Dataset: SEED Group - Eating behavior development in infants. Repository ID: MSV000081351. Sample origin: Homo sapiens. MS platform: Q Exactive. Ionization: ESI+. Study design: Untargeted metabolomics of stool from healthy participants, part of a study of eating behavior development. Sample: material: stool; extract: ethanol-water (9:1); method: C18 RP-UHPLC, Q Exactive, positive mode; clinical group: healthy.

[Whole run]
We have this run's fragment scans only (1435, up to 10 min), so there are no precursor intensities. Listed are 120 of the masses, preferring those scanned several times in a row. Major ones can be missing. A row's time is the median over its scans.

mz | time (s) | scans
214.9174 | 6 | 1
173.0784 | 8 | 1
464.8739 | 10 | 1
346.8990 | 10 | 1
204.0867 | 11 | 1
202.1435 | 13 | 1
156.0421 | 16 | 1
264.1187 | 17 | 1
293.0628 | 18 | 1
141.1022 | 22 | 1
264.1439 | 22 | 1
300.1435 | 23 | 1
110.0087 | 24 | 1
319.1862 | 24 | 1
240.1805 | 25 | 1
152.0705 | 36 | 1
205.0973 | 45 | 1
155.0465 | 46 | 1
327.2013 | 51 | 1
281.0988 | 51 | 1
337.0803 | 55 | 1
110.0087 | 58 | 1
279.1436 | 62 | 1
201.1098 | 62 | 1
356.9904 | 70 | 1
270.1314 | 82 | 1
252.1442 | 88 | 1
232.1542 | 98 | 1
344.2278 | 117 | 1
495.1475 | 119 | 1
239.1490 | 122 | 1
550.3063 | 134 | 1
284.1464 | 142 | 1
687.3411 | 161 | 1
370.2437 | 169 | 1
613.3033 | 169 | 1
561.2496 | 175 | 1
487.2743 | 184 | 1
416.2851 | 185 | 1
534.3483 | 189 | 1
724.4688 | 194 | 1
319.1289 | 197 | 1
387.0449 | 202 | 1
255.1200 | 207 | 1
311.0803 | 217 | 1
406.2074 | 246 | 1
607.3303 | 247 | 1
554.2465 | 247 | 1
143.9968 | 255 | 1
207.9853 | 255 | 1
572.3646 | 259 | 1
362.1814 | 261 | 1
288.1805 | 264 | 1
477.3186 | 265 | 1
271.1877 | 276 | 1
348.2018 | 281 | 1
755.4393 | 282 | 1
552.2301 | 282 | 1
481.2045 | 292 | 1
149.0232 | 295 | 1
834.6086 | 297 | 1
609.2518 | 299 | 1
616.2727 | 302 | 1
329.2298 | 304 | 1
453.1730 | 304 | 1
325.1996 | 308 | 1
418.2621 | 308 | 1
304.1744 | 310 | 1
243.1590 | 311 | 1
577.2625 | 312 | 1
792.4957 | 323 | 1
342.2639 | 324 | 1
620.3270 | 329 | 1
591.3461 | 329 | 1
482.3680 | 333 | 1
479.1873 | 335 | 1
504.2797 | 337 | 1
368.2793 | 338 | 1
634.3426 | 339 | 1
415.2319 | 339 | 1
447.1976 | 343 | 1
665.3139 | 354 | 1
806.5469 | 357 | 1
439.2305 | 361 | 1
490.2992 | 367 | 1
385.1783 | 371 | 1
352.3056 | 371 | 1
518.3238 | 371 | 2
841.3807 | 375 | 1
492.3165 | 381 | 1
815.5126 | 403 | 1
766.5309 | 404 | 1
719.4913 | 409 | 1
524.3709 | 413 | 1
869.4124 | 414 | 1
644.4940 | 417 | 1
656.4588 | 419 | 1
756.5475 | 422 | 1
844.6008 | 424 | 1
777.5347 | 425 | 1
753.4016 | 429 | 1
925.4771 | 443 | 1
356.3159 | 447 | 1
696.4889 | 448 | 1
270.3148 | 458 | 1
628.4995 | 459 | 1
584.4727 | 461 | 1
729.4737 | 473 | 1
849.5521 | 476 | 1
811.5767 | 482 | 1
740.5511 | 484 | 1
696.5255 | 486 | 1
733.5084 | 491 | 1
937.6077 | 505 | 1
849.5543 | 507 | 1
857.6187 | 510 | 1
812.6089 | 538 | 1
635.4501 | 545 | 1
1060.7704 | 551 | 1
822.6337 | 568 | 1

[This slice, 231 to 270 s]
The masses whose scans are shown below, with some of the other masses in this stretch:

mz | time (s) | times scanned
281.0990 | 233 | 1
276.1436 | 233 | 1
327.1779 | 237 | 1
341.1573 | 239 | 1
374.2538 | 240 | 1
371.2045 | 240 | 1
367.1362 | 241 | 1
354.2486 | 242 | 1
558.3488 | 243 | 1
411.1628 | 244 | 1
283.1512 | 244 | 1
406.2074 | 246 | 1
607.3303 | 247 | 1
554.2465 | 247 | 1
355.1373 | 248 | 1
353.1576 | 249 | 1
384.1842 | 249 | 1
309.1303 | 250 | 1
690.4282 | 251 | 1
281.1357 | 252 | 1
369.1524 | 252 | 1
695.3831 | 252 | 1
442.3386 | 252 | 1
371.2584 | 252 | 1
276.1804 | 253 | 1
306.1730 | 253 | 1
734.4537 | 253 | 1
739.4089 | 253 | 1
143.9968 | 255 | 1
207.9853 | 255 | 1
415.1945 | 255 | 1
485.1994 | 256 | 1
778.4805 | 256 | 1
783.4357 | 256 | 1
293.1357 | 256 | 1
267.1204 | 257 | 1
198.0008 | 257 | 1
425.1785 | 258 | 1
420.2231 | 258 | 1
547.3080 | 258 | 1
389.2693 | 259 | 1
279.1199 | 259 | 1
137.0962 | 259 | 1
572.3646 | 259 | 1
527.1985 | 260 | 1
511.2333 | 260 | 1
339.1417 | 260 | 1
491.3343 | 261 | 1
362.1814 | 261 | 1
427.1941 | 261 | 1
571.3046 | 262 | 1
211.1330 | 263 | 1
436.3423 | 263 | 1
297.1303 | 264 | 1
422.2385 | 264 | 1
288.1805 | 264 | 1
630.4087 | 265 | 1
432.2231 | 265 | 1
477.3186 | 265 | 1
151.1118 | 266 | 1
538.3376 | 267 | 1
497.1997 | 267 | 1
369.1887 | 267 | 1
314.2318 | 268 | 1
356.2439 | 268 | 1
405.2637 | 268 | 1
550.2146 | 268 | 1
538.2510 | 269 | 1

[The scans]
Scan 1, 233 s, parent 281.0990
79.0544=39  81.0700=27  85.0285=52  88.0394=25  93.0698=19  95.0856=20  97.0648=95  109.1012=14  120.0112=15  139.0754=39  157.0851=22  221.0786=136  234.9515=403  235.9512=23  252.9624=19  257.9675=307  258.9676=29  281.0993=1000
Likely formula C12H18O6 ([M+Na]+, ion C12H18NaO6+).

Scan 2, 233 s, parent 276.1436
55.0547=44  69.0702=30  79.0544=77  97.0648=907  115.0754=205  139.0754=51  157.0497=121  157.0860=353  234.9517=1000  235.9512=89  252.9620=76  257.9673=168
Comes out with scan 1, and the two masses fit one molecule, C12H18O6, as [M+Na]+ there and [M+NH4]+ here. So this ion is probably C12H22NO6+.
Structure candidates for C12H18O6 [M+NH4]+, most likely first:
  (3,4-diacetyloxycyclohexyl) acetate, CC(=O)OC1CCC(OC(C)=O)C(OC(C)=O)C1 0.05
  (2,3-diacetyloxycyclohexyl) acetate, CC(=O)OC1CCCC(OC(C)=O)C1OC(C)=O 0.04
  [(2R,3S)-2,3-diacetyloxyhex-5-enyl] acetate, C=CCC(OC(C)=O)C(COC(C)=O)OC(C)=O 0.03
  2,2-bis(acetyloxymethyl)but-3-enyl acetate, C=CC(COC(C)=O)(COC(C)=O)COC(C)=O 0.03
  other 0.85
Fragment ions:
  55.0547 C4H7+
  79.0544 C6H7+ (loss of C6H15NO6)
  97.0648 C6H9O+ (loss of C6H13NO5)
  115.0754 C6H11O2+ (loss of C6H11NO4)
  139.0754 C8H11O2+ (loss of C4H11NO4)
  157.0497 C7H9O4+ (loss of C5H13NO2)
  157.0860 C8H13O3+ (loss of C4H9NO3)

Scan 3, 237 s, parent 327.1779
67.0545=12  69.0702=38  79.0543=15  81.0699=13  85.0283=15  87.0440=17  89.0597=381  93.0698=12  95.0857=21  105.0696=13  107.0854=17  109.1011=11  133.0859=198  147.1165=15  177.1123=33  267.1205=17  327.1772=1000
Likely formula C15H28O6 ([M+Na]+, ion C15H28NaO6+). A better scan would help confirm this. Confidence 0.74.
Fragment ions:
  69.0702 C5H9+
  87.0440 C4H7O2+
  89.0597 C4H9O2+
  95.0857 C7H11+
  107.0854 C8H11+
  177.1123 C8H17O4+ (loss of C7H11NaO2)
  267.1205 C12H20NaO5+ (loss of C3H8O)
  327.1772 C15H28NaO6+ (precursor)

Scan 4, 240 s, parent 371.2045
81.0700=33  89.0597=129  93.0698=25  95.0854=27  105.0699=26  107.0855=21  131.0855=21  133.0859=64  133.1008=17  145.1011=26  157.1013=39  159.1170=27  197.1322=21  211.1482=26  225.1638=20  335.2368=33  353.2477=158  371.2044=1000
Low-mass fragments fit 159.1170 C12H15+, 157.1013 C12H13+, 145.1011 C11H13+, 131.0855 C10H11+, 107.0855 C8H11+, 105.0699 C8H9+, 95.0854 C7H11+, 93.0698 C7H9+, 89.0597 C4H9O2+, 81.0700 C6H9+. No confident formula. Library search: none.

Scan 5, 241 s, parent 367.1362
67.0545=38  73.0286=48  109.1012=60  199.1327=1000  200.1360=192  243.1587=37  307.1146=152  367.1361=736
Likely formula C16H24O8 ([M+Na]+, ion C16H24NaO8+). Confidence 0.76.
Fragment ions:
  73.0286 C3H5O2+
  109.1012 C8H13+
  199.1327 C11H19O3+ (loss of C5H5NaO5)
  307.1146 C14H20NaO6+ (loss of C2H4O2)
  367.1361 C16H24NaO8+ (precursor)

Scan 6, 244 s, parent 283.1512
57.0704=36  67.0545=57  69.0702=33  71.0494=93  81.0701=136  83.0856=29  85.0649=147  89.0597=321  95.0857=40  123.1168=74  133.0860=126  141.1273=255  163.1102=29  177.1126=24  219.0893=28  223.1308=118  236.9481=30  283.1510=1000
Ion formula probably C13H24NaO5+. Confidence 0.83.
Fragment ions:
  57.0704 C4H9+
  67.0545 C5H7+
  69.0702 C5H9+
  71.0494 C4H7O+
  81.0701 C6H9+
  83.0856 C6H11+
  85.0649 C5H9O+ (loss of C8H15NaO4)
  89.0597 C4H9O2+ (loss of C9H15NaO3)
  95.0857 C7H11+ (loss of C6H13NaO5)
  123.1168 C9H15+ (loss of C4H9NaO5)
  141.1273 C9H17O+ (loss of C4H7NaO4)
  163.1102 C9H16NaO+ (loss of C4H8O4)
  177.1126 C8H17O4+ (loss of C5H7NaO)
  223.1308 C11H20NaO3+ (loss of C2H4O2)
  283.1510 C13H24NaO5+ (precursor)

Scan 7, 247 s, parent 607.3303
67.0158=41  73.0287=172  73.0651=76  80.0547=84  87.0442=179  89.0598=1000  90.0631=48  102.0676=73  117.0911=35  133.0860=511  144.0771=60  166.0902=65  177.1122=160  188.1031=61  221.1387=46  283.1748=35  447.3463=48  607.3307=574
Ion formula probably C29H51O13+. A better scan would help confirm this. Confidence 0.81.
Structure candidates for C29H50O13 [M+H]+, most likely first:
  O=Cc1ccc(OCCOCCOCCOCCOCCOCCOCCOCCOCCOCCOCCO)cc1 0.15
  other 0.85
Fragment ions:
  73.0287 C3H5O2+
  73.0651 C4H9O+
  87.0442 C4H7O2+
  89.0598 C4H9O2+
  177.1122 C8H17O4+
  221.1387 C10H21O5+
  607.3307 C29H51O13+ (precursor)

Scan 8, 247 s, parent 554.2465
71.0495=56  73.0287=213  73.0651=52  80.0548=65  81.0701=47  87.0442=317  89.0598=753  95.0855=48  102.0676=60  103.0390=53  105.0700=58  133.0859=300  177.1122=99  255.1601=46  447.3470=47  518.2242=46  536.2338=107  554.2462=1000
Candidate ion formulas, none certain: C23H40NO14+ 0.60. If C23H40NO14+: assigned product ions: 536.2338 C23H38NO13+, 518.2242 C23H36NO12+, 255.1601 C14H23O4+, 177.1122 C8H17O4+, 105.0700 C8H9+, 103.0390 C4H7O3+, 95.0855 C7H11+, 89.0598 C4H9O2+, 87.0442 C4H7O2+, 81.0701 C6H9+, 73.0651 C4H9O+, 73.0287 C3H5O2+, 71.0495 C4H7O+. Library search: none.

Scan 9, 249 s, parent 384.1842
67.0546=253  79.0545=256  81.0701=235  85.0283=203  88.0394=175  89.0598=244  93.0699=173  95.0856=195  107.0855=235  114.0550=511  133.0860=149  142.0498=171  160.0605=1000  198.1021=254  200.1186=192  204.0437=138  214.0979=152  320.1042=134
Ion formula probably C19H30NO5S+. A better scan would help confirm this. Confidence 0.74.
Fragment ions:
  67.0546 C5H7+
  79.0545 C6H7+
  81.0701 C6H9+
  85.0283 C4H5O2+
  88.0394 C3H6NO2+
  93.0699 C7H9+
  95.0856 C7H11+
  107.0855 C8H11+
  114.0550 C5H8NO2+
  142.0498 C6H8NO3+
  160.0605 C6H10NO4+
  200.1186 C14H16O+•

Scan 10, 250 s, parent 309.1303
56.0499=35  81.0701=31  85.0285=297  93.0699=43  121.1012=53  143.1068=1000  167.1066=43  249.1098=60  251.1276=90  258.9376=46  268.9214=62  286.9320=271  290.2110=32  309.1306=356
Likely formula C14H22O6 ([M+Na]+, ion C14H22NaO6+). Confidence 0.76.
Fragment ions:
  85.0285 C4H5O2+
  93.0699 C7H9+
  121.1012 C9H13+ (loss of C5H9NaO6)
  143.1068 C8H15O2+ (loss of C6H7NaO4)
  167.1066 C10H15O2+ (loss of C4H7NaO4)
  249.1098 C12H18NaO4+ (loss of C2H4O2)
  251.1276 C14H19O4+
  309.1306 C14H22NaO6+ (precursor)

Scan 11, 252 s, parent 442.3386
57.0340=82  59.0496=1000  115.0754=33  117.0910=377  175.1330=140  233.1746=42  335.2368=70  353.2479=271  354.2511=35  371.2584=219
Ion formula probably C21H48NO8+. This ion alone may not settle the call. Confidence 0.64.
Fragment ions:
  57.0340 C3H5O+
  59.0496 C3H7O+
  117.0910 C6H13O2+
  175.1330 C9H19O3+
  233.1746 C12H25O4+

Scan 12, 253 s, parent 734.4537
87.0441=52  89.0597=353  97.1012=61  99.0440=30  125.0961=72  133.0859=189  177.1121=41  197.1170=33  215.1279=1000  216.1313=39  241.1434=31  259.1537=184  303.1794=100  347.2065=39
Likely formula C33H64O16 ([M+NH4]+, ion C33H68NO16+). Confidence 0.86.
Fragment ions:
  87.0441 C4H7O2+
  89.0597 C4H9O2+
  97.1012 C7H13+
  125.0961 C8H13O+
  177.1121 C8H17O4+
  215.1279 C11H19O4+
  259.1537 C13H23O5+
  303.1794 C15H27O6+

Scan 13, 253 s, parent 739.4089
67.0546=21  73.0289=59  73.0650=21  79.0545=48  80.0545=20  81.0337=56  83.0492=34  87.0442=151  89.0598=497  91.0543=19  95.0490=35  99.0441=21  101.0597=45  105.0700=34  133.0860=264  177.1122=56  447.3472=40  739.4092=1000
Appears at about the same time as scan 12, and the two masses fit one molecule, C33H64O16, as [M+NH4]+ there and [M+Na]+ here. So this ion is probably C33H64NaO16+.
Fragment ions:
  67.0546 C5H7+
  73.0289 C3H5O2+
  73.0650 C4H9O+
  79.0545 C6H7+
  81.0337 C5H5O+
  83.0492 C5H7O+
  87.0442 C4H7O2+
  89.0598 C4H9O2+
  95.0490 C6H7O+
  99.0441 C5H7O2+
  101.0597 C5H9O2+
  105.0700 C8H9+
  177.1122 C8H17O4+
  739.4092 C33H64NaO16+ (precursor)

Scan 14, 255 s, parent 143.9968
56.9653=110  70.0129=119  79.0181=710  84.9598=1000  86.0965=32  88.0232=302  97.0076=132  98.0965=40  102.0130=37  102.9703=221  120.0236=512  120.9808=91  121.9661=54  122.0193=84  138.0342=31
Reads as inorganic or metal-containing ion. A better scan would help confirm this. Confidence 0.78.

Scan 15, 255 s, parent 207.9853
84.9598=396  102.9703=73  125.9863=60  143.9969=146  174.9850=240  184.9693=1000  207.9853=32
Reads as inorganic or metal-containing ion. Confidence 0.80.

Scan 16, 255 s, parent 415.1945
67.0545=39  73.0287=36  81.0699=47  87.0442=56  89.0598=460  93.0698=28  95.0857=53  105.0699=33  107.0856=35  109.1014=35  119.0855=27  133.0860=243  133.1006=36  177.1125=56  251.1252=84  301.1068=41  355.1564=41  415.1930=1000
Low-mass fragments fit 119.0855 C9H11+, 109.1014 C8H13+, 107.0856 C8H11+, 105.0699 C8H9+, 95.0857 C7H11+, 93.0698 C7H9+, 89.0598 C4H9O2+, 87.0442 C4H7O2+, 81.0699 C6H9+, 73.0287 C3H5O2+, 67.0545 C5H7+. Candidate ion formulas, none certain: C20H31O9+ 0.13. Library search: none.

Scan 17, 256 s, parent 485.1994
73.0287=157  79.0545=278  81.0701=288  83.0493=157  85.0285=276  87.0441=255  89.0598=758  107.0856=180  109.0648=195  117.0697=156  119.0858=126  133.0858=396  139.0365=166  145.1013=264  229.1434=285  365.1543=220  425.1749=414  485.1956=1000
Low-mass fragments fit 145.1013 C11H13+, 119.0858 C9H11+, 117.0697 C9H9+, 109.0648 C7H9O+, 107.0856 C8H11+, 89.0598 C4H9O2+, 87.0441 C4H7O2+, 85.0285 C4H5O2+, 83.0493 C5H7O+, 81.0701 C6H9+, 79.0545 C6H7+, 73.0287 C3H5O2+. Candidate ion formulas, none certain: C18H33N2O13+ 0.15. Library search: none.

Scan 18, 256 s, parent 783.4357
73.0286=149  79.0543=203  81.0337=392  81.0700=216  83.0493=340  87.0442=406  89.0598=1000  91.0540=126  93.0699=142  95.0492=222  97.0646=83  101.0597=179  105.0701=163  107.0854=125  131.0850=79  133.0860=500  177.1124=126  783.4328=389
Likely formula C35H68O17 ([M+Na]+, ion C35H68NaO17+). This ion alone may not settle the call. Confidence 0.90.
Fragment ions:
  73.0286 C3H5O2+
  79.0543 C6H7+
  81.0337 C5H5O+
  81.0700 C6H9+
  83.0493 C5H7O+
  87.0442 C4H7O2+
  89.0598 C4H9O2+
  91.0540 C7H7+
  93.0699 C7H9+
  95.0492 C6H7O+
  97.0646 C6H9O+
  101.0597 C5H9O2+
  105.0701 C8H9+
  107.0854 C8H11+
  131.0850 C10H11+
  177.1124 C8H17O4+
  783.4328 C35H68NaO17+ (precursor)

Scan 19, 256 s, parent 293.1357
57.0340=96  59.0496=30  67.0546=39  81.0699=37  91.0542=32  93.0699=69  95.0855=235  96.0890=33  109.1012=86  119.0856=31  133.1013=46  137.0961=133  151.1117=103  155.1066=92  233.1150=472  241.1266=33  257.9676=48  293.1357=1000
Ion formula probably C14H22NaO5+. Confidence 0.55.
Fragment ions:
  57.0340 C3H5O+
  59.0496 C3H7O+
  67.0546 C5H7+
  81.0699 C6H9+
  91.0542 C7H7+
  93.0699 C7H9+
  95.0855 C7H11+ (loss of C7H11NaO5)
  109.1012 C8H13+ (loss of C6H9NaO5)
  119.0856 C9H11+ (loss of C5H11NaO5)
  137.0961 C9H13O+ (loss of C5H9NaO4)
  151.1117 C10H15O+ (loss of C4H7NaO4)
  155.1066 C9H15O2+ (loss of C5H7NaO3)
  233.1150 C12H18NaO3+ (loss of C2H4O2)
  293.1357 C14H22NaO5+ (precursor)

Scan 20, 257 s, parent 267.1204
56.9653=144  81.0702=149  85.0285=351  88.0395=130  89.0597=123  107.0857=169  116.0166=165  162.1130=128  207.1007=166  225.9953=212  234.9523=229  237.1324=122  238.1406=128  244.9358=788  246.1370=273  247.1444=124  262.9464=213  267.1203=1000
Ion formula probably C12H20NaO5+. A better scan would help confirm this.

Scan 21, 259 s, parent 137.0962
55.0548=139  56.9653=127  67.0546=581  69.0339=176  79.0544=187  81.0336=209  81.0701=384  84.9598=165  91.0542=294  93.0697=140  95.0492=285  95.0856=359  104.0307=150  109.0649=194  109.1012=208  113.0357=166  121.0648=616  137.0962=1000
Composition C9H13O+; not identified further. Confidence 1.00.
Fragment ions:
  55.0548 C4H7+ (loss of C5H6O)
  67.0546 C5H7+ (loss of C4H6O)
  69.0339 C4H5O+ (loss of C5H8)
  79.0544 C6H7+ (loss of C3H6O)
  81.0336 C5H5O+ (loss of C4H8)
  81.0701 C6H9+ (loss of C3H4O)
  91.0542 C7H7+ (loss of C2H6O)
  93.0697 C7H9+ (loss of C2H4O)
  95.0492 C6H7O+ (loss of C3H6)
  95.0856 C7H11+ (loss of C2H2O)
  109.0649 C7H9O+ (loss of C2H4)
  109.1012 C8H13+ (loss of CO)
  121.0648 C8H9O+ (loss of CH4)
  137.0962 C9H13O+ (precursor)

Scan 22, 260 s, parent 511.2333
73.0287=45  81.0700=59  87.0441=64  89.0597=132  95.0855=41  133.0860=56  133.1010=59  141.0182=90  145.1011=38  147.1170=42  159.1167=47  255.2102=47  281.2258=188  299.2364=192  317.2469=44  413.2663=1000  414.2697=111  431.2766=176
Likely formula C24H40O8S ([M+Na]+, ion C24H40NaO8S+). Confidence 0.95. Class: Steroids and steroid derivatives.
Fragment ions:
  73.0287 C3H5O2+
  81.0700 C6H9+
  87.0441 C4H7O2+
  89.0597 C4H9O2+
  95.0855 C7H11+
  141.0182 C6H5O4+
  147.1170 C11H15+
  159.1167 C12H15+
  255.2102 C19H27+
  281.2258 C21H29+
  299.2364 C21H31O+
  317.2469 C21H33O2+ (loss of C3H7NaO6S)
  413.2663 C24H38NaO4+ (loss of H2O4S)
  431.2766 C24H40NaO5+ (loss of SO3)

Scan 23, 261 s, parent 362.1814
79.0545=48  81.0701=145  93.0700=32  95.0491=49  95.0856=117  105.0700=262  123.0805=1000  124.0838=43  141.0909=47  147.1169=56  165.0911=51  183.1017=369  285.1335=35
Likely formula C16H24O8 ([M+NH4]+, ion C16H28NO8+). Confidence 0.99.
Fragment ions:
  79.0545 C6H7+
  81.0701 C6H9+
  95.0491 C6H7O+
  95.0856 C7H11+
  105.0700 C8H9+
  123.0805 C8H11O+
  141.0909 C8H13O2+
  147.1169 C11H15+
  165.0911 C10H13O2+ (loss of C6H15NO6)
  183.1017 C10H15O3+ (loss of C6H13NO5)

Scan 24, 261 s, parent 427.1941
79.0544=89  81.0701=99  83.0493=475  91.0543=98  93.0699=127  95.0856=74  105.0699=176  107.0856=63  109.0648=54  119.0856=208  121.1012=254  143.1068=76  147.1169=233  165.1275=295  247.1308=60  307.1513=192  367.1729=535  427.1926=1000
Likely formula C19H32O9 ([M+Na]+, ion C19H32NaO9+). Confidence 0.97. Class: Carboxylic acids and derivatives.
Fragment ions:
  79.0544 C6H7+
  81.0701 C6H9+
  83.0493 C5H7O+
  91.0543 C7H7+
  93.0699 C7H9+
  95.0856 C7H11+
  105.0699 C8H9+
  107.0856 C8H11+
  109.0648 C7H9O+
  119.0856 C9H11+
  121.1012 C9H13+
  143.1068 C8H15O2+
  147.1169 C11H15+
  165.1275 C11H17O+
  247.1308 C13H20NaO3+ (loss of C6H12O6)
  307.1513 C15H24NaO5+ (loss of C4H8O4)
  367.1729 C17H28NaO7+ (loss of C2H4O2)
  427.1926 C19H32NaO9+ (precursor)

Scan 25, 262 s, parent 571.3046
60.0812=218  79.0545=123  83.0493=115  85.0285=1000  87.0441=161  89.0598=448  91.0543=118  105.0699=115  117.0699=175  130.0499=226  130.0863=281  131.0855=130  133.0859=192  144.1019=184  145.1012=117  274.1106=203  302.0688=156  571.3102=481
Candidate ion formulas, none certain: C28H47N2O8S+ 0.62. The first would be C28H46N2O8S as [M+H]+. If C28H47N2O8S+: assigned ions: 302.0688 C12H16NO6S+, 274.1106 C12H20NO4S+, 145.1012 C11H13+, 144.1019 C7H14NO2+, 131.0855 C10H11+, 130.0863 C6H12NO2+, 130.0499 C5H8NO3+, 117.0699 C9H9+, 105.0699 C8H9+, 91.0543 C7H7+, 87.0441 C4H7O2+, 85.0285 C4H5O2+, 83.0493 C5H7O+, 79.0545 C6H7+, 60.0812 C3H10N+. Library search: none.

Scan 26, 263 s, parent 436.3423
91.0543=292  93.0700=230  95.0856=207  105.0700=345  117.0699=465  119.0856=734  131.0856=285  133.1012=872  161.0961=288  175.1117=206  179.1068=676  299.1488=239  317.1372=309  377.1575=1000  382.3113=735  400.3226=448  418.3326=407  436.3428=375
Likely formula C26H45NO4 ([M+H]+, ion C26H46NO4+). Confidence 0.80.
Fragment ions:
  91.0543 C7H7+
  93.0700 C7H9+
  95.0856 C7H11+
  105.0700 C8H9+
  117.0699 C9H9+
  119.0856 C9H11+
  131.0856 C10H11+
  161.0961 C11H13O+
  175.1117 C12H15O+
  179.1068 C11H15O2+
  382.3113 C26H40NO+ (loss of 3 H2O)
  400.3226 C26H42NO2+ (loss of 2 H2O)
  418.3326 C26H44NO3+ (loss of H2O)
  436.3428 C26H46NO4+ (precursor)

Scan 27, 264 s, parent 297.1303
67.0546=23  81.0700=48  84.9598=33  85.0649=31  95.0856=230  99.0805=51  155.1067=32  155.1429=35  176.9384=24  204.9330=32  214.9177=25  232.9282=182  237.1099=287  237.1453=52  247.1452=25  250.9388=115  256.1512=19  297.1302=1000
Likely formula C13H22O6 ([M+Na]+, ion C13H22NaO6+). Confidence 0.94. Class: Carboxylic acids and derivatives.
Structure candidates for C13H22O6 [M+Na]+, most likely first:
  2,2-bis(acetyloxymethyl)pentyl acetate, CCCC(COC(C)=O)(COC(C)=O)COC(C)=O 0.14
  4,7-diacetyloxyheptyl acetate, CC(=O)OCCCC(CCCOC(C)=O)OC(C)=O 0.06
  (3,5-diacetyloxy-2,4-dimethylpentyl) acetate, CC(=O)OCC(C)C(OC(C)=O)C(C)COC(C)=O 0.06
  CCCCC(OC(C)=O)C(COC(C)=O)OC(C)=O (in silico) 0.06
  other 0.68
Fragment ions:
  67.0546 C5H7+
  81.0700 C6H9+
  85.0649 C5H9O+
  95.0856 C7H11+
  99.0805 C6H11O+ (loss of C7H11NaO5)
  155.1067 C9H15O2+ (loss of C4H7NaO4)
  155.1429 C10H19O+ (loss of C3H3NaO5)
  237.1099 C11H18NaO4+ (loss of C2H4O2)
  297.1302 C13H22NaO6+ (precursor)

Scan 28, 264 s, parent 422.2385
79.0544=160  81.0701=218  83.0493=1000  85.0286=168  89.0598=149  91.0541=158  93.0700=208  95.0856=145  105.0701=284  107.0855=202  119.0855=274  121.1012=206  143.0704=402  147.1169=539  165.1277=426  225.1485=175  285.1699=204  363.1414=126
Elutes with scan 24, and the two masses fit one molecule, C19H32O9, as [M+Na]+ there and [M+NH4]+ here. The ion is then C19H36NO9+.
Fragment ions:
  79.0544 C6H7+
  81.0701 C6H9+
  83.0493 C5H7O+
  85.0286 C4H5O2+
  89.0598 C4H9O2+
  91.0541 C7H7+
  93.0700 C7H9+
  95.0856 C7H11+
  105.0701 C8H9+
  107.0855 C8H11+
  119.0855 C9H11+
  121.1012 C9H13+
  143.0704 C7H11O3+
  147.1169 C11H15+
  165.1277 C11H17O+
  225.1485 C13H21O3+ (loss of C6H15NO6)
  285.1699 C15H25O5+ (loss of C4H11NO4)

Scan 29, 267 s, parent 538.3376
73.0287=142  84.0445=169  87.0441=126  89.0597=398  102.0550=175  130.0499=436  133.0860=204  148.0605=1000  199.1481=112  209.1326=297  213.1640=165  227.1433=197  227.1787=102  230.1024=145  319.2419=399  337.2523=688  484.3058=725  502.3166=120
[M+H]+ of C29H47NO8. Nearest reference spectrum Glu-CA, CC(CCC(=O)NC(CCC(=O)O)C(=O)O)C1CCC2C3C(O)CC4CC(O)CCC4(C)C3CC(O)C12C; the fit is partial, so an isomer is as likely. Alternative with the same formula: Glu-aMCA (CC(CCC(=O)NC(CCC(=O)O)C(=O)O)C1CCC2C3C(O)C(O)C4CC(O)CCC4(C)C3CCC12C).
Fragment ions:
  84.0445 C4H6NO+
  102.0550 C4H8NO2+
  130.0499 C5H8NO3+
  148.0605 C5H10NO4+
  199.1481 C15H19+
  209.1326 C16H17+
  213.1640 C16H21+
  227.1433 C16H19O+
  227.1787 C17H23+
  230.1024 C10H16NO5+
  484.3058 C29H42NO5+ (loss of 3 H2O)
  502.3166 C29H44NO6+ (loss of 2 H2O)

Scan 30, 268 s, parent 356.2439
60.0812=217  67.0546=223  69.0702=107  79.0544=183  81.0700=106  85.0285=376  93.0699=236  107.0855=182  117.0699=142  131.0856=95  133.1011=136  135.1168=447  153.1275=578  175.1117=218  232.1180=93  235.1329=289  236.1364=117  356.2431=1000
CAR 12:2;O, C19H33NO5, [M+H]+; acylcarnitine by its class-specific fragments.
Fragment ions:
  60.0812 C3H10N+
  67.0546 C5H7+
  69.0702 C5H9+
  79.0544 C6H7+
  81.0700 C6H9+
  85.0285 C4H5O2+
  93.0699 C7H9+
  107.0855 C8H11+
  117.0699 C9H9+
  131.0856 C10H11+
  135.1168 C10H15+
  153.1275 C10H17O+
  175.1117 C12H15O+
  232.1180 C10H18NO5+ (loss of C9H16)
  356.2431 C19H34NO5+ (precursor)

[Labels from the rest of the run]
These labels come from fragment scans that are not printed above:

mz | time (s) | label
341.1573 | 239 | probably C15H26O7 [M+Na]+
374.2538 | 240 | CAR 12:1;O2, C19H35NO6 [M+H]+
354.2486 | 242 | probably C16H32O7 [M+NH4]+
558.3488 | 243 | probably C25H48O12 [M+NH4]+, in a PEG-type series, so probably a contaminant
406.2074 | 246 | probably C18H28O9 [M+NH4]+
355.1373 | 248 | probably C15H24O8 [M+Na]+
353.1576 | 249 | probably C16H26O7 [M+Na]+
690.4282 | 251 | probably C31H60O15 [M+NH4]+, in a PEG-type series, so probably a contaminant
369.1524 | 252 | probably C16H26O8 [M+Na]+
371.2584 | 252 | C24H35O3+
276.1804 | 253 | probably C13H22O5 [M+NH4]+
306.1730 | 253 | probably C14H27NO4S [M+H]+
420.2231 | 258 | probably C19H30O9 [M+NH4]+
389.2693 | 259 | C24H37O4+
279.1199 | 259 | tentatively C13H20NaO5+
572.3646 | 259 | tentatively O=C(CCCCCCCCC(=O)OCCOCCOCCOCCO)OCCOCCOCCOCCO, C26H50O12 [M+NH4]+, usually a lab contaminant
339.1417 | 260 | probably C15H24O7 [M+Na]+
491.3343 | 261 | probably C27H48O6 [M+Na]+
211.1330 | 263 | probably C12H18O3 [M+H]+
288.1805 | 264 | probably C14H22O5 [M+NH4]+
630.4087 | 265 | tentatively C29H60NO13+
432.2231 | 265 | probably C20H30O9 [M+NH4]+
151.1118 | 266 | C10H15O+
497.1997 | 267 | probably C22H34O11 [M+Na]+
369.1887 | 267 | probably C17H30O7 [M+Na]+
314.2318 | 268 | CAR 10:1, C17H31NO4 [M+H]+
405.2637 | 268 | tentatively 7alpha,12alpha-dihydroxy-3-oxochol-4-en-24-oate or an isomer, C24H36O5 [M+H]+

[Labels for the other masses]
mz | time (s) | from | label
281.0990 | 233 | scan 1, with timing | probably [M+Na]+ of the molecule that gives 276.1436 (C12H18O6)
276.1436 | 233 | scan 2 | probably C12H18O6 [M+NH4]+
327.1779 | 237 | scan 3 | probably C15H28O6 [M+Na]+
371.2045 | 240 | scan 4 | not assigned
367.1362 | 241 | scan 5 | probably C16H24O8 [M+Na]+
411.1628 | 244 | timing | probably [M+Na]+ of the molecule that gives 406.2074 (C18H28O9)
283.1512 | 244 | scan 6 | tentatively C13H24NaO5+
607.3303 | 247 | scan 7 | tentatively C29H51O13+, in a PEG-type series, so probably a contaminant
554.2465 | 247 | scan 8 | not assigned
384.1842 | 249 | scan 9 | tentatively C19H30NO5S+
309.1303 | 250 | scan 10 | probably C14H22O6 [M+Na]+
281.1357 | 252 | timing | probably [M+Na]+ of the molecule that gives 276.1804 (C13H22O5)
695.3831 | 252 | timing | probably [M+Na]+ of the molecule that gives 690.4282 (C31H60O15), in a PEG-type series, so probably a contaminant
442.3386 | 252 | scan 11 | tentatively C21H48NO8+
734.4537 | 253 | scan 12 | probably C33H64O16 [M+NH4]+, in a PEG-type series, so probably a contaminant
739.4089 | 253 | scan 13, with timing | probably [M+Na]+ of the molecule that gives 734.4537 (C33H64O16), in a PEG-type series, so probably a contaminant
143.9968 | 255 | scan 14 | probably an inorganic or metal-containing ion
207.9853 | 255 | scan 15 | probably an inorganic or metal-containing ion
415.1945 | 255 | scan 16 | not assigned
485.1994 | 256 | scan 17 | not assigned
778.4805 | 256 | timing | probably [M+NH4]+ of the molecule that gives 783.4357 (C35H68O17), in a PEG-type series, so probably a contaminant
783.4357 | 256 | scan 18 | probably C35H68O17 [M+Na]+, in a PEG-type series, so probably a contaminant
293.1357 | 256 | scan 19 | tentatively C14H22NaO5+
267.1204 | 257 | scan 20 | tentatively C12H20NaO5+
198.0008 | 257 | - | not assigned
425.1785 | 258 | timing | probably [M+Na]+ of the molecule that gives 420.2231 (C19H30O9)
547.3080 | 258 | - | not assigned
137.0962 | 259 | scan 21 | C9H13O+
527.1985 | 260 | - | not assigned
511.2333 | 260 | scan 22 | probably C24H40O8S [M+Na]+
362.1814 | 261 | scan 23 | probably C16H24O8 [M+NH4]+
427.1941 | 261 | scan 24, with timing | probably [M+Na]+ of the molecule that gives 422.2385 (C19H32O9)
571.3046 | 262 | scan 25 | not assigned
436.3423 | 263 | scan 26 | probably C26H45NO4 [M+H]+
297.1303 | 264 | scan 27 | probably C13H22O6 [M+Na]+
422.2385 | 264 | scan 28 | probably C19H32O9 [M+NH4]+
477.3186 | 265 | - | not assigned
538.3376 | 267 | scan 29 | tentatively Glu-CA or an isomer, C29H47NO8 [M+H]+
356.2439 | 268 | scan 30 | CAR 12:2;O, C19H33NO5 [M+H]+
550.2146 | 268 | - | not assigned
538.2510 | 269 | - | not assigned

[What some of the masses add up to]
- At 233 s, 2 masses probably come from one molecule, C12H18O6: 276.1436 [M+NH4]+ and 281.0990 [M+Na]+.
- At 246 s, 2 masses probably come from one molecule, C18H28O9: 406.2074 [M+NH4]+ and 411.1628 [M+Na]+.
- At 251 s, 2 masses probably come from one molecule, C31H60O15, in a PEG-type series, so probably a contaminant: 690.4282 [M+NH4]+ and 695.3831 [M+Na]+.
- At 253 s, 2 masses probably come from one molecule, C13H22O5: 276.1804 [M+NH4]+ and 281.1357 [M+Na]+.
- At 253 s, 2 masses probably come from one molecule, C33H64O16, in a PEG-type series, so probably a contaminant: 734.4537 [M+NH4]+ and 739.4089 [M+Na]+.
- At 256 s, 2 masses probably come from one molecule, C35H68O17, in a PEG-type series, so probably a contaminant: 783.4357 [M+Na]+ and 778.4805 [M+NH4]+.
- At 258 s, 2 masses probably come from one molecule, C19H30O9: 420.2231 [M+NH4]+ and 425.1785 [M+Na]+.
- At 264 s, 2 masses probably come from one molecule, C19H32O9: 422.2385 [M+NH4]+ and 427.1941 [M+Na]+.